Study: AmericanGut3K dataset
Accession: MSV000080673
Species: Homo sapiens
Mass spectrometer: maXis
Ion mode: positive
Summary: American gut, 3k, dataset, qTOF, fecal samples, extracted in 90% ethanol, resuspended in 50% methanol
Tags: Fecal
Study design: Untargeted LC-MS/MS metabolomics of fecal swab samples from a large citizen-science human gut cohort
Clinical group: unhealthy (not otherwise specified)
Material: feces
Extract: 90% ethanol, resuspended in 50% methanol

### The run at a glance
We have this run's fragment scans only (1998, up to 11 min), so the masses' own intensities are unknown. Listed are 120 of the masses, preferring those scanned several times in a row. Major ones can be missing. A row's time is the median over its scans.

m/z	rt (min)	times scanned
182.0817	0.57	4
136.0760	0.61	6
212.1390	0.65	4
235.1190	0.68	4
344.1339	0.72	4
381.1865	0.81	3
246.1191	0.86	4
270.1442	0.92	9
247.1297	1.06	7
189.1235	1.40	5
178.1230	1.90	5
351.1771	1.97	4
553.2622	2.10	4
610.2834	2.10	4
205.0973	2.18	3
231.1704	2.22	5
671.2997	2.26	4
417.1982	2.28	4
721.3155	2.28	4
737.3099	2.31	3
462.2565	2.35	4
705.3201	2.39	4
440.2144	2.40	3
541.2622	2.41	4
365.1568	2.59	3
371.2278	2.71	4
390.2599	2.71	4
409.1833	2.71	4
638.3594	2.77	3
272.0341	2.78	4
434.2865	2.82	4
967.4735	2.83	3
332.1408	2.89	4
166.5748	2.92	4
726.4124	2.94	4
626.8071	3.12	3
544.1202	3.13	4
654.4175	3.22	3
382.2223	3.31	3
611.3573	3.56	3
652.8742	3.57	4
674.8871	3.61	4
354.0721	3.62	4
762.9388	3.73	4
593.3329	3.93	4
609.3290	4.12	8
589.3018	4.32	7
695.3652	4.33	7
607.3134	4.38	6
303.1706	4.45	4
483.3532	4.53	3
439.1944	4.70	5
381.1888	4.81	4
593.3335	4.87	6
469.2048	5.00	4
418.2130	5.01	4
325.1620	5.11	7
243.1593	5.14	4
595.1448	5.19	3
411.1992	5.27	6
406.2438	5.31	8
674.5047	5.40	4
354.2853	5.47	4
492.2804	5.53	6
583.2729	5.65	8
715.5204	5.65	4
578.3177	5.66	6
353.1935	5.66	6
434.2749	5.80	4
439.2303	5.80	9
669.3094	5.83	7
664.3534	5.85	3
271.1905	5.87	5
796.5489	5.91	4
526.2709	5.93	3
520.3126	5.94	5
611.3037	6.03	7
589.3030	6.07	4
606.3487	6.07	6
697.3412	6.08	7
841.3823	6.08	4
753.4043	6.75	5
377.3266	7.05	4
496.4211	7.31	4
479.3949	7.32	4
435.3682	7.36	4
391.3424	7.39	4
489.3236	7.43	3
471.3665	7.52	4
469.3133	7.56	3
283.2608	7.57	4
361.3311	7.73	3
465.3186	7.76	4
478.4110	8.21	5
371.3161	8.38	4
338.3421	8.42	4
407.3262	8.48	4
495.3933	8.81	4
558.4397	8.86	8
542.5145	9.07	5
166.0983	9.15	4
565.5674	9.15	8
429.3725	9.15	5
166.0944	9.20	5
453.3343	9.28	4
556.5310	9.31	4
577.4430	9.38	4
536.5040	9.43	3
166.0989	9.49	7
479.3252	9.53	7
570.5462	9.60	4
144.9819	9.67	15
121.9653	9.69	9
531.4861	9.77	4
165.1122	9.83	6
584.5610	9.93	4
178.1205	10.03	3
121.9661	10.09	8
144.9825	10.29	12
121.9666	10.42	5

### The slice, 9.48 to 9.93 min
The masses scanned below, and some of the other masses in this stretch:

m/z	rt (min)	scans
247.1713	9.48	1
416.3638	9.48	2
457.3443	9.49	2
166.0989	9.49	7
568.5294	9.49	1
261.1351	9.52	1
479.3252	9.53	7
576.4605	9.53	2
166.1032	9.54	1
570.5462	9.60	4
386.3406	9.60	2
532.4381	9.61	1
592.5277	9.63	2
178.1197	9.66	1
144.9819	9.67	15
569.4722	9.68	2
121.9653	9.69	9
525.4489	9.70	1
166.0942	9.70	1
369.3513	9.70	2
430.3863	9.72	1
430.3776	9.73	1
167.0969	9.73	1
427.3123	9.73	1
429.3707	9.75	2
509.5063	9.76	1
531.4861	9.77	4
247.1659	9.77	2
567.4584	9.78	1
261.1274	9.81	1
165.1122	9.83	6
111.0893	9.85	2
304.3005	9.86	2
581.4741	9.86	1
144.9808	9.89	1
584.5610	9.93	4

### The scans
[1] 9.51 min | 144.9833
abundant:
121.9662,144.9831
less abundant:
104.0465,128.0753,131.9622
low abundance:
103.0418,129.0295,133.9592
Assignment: Best ion formula, uncertain: C5H2N2NaS+. A better scan would help confirm this. Much of the strong signal is not assigned to this ion.

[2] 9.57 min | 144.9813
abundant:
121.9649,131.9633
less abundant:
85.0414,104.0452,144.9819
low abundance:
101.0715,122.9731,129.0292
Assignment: Ion formula C2H7ClO3P+; adduct and structure open. A better scan would help confirm this. Much of the strong signal is not assigned to this ion.

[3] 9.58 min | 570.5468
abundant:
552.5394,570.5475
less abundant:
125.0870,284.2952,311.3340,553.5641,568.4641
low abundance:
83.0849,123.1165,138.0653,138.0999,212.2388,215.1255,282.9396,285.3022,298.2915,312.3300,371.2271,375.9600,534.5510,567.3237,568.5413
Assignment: Ion formula C35H72NO4+; adduct and structure open. A better scan would help confirm this.

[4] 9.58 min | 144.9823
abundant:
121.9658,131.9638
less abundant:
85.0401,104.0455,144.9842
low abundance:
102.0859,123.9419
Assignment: Ion formula C2H7ClO3P+; adduct and structure open. A better scan would help confirm this. Much of the strong signal is not assigned to this ion.

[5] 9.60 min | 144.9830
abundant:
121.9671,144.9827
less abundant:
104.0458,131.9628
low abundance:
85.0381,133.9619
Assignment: Ion formula C5H2N2NaS+; adduct and structure open. A better scan would help confirm this. Much of the strong signal is not assigned to this ion.

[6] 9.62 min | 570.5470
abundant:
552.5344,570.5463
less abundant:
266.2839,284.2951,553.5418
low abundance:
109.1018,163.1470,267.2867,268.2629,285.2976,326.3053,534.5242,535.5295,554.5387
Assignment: A weak lead: Cer 35:0;O3, C35H71NO4, [M+H]+.
Fragment ions:
  109.1018: C8H13+
  266.2839: C18H36N+
  268.2629: C17H34NO+
  284.2951: C18H38NO+
  326.3053: C20H40NO2+
  534.5242: C35H68NO2+
  552.5344: C35H70NO3+
  570.5463: precursor

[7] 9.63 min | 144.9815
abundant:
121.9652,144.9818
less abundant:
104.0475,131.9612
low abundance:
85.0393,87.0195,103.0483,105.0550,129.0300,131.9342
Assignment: Ion formula C2H7ClO3P+; adduct and structure open. A better scan would help confirm this. Much of the strong signal is not assigned to this ion.

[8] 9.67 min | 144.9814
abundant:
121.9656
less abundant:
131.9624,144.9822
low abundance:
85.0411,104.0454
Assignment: Reads as inorganic or metal-containing ion.

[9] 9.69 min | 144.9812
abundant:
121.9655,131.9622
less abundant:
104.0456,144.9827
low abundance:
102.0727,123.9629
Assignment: Reads as inorganic or metal-containing ion.

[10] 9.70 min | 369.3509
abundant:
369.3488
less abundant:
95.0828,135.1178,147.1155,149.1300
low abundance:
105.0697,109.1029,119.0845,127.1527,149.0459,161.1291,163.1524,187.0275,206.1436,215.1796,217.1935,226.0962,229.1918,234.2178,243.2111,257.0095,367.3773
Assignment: Fragments with one fitting formula: 149.0459 C6H5N4O+, 105.0697 C8H9+. No confident formula. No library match.

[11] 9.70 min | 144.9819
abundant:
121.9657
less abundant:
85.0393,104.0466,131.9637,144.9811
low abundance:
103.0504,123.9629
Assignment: Reads as inorganic or metal-containing ion.

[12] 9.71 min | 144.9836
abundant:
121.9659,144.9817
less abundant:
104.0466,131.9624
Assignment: Best ion formula, uncertain: C5H2N2NaS+. A better scan would help confirm this. Much of the strong signal is not assigned to this ion.

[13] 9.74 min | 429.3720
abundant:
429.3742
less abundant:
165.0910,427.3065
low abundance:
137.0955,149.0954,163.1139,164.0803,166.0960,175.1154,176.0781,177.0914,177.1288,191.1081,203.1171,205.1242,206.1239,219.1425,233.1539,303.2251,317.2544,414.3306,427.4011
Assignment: Ion formula C29H49O2+; adduct and structure open. A better scan would help confirm this.
Fragment ions:
  137.0955: C9H13O+
  149.0954: C10H13O+
  165.0910: C10H13O2+
  177.0914: C11H13O2+
  233.1539: C15H21O2+
  429.3742: precursor

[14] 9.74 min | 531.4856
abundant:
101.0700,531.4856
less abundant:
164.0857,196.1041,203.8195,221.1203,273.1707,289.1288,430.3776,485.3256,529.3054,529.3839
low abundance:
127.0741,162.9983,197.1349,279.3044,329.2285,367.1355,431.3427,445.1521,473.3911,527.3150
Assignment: Best ion formula, uncertain: C32H64N2NaO2+. Another ion of the same compound would help confirm this.

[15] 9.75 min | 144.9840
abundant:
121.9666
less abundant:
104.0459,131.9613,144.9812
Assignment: Reads as inorganic or metal-containing ion. A better scan would help confirm this.

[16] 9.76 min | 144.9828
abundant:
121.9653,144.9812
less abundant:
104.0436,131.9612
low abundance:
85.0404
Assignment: Reads as inorganic or metal-containing ion.

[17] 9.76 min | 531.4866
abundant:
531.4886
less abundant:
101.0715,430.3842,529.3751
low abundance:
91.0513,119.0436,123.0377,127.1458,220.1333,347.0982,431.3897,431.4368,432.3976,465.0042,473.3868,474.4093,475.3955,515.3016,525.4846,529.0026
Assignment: Ion formula C32H64N2NaO2+; adduct and structure open. Another ion of the same compound would help confirm this.

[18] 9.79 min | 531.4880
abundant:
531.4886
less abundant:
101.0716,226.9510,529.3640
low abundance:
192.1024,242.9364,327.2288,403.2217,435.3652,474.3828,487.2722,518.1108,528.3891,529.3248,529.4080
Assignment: Best ion formula, uncertain: C32H64N2NaO2+. Another ion of the same compound would help confirm this.

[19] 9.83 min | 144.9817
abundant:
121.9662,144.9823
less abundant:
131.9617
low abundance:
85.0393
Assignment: Reads as inorganic or metal-containing ion.

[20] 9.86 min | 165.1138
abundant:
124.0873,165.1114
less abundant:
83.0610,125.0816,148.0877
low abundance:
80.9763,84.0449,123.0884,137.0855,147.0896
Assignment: Ion formula C8H13N4+; adduct and structure open. A better scan would help confirm this.
Fragment ions:
  83.0610: C4H7N2+
  124.0873: C6H10N3+
  125.0816: C5H9N4+
  148.0877: C8H10N3+

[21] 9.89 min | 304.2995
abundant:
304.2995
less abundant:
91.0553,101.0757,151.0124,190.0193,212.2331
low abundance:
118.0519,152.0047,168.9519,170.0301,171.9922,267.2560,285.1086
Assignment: Best ion formula, uncertain: C21H38N+.

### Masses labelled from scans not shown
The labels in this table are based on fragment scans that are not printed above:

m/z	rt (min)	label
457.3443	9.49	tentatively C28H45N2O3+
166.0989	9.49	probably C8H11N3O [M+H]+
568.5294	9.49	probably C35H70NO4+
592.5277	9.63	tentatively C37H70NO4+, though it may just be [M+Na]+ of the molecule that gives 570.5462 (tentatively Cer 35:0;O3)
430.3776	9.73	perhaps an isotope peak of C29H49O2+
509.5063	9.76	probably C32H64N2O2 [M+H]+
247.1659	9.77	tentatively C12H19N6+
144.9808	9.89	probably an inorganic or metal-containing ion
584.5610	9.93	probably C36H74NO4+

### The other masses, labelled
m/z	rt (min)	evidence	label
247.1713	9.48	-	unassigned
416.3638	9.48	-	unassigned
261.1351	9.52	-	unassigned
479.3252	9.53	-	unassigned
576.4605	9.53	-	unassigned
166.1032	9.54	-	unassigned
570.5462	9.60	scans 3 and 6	tentatively Cer 35:0;O3, C35H71NO4 [M+H]+
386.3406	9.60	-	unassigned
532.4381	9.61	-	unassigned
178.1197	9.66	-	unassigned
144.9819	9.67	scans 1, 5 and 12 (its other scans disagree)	tentatively C5H2N2NaS+ (the spectrum may be mixed)
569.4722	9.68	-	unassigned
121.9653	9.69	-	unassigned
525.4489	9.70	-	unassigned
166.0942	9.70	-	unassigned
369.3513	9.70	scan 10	unassigned
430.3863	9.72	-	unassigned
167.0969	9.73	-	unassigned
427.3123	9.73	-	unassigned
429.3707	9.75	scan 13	probably C29H49O2+
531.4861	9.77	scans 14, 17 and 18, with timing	probably [M+Na]+ of the molecule that gives 509.5063 (C32H64N2O2)
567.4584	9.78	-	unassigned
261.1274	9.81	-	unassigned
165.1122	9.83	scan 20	probably C8H13N4+
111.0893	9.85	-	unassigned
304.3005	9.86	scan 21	tentatively C21H38N+
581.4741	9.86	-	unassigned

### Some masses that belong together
- At 9.76 min, 2 masses probably come from one molecule, C32H64N2O2: 509.5063 [M+H]+ and 531.4861 [M+Na]+.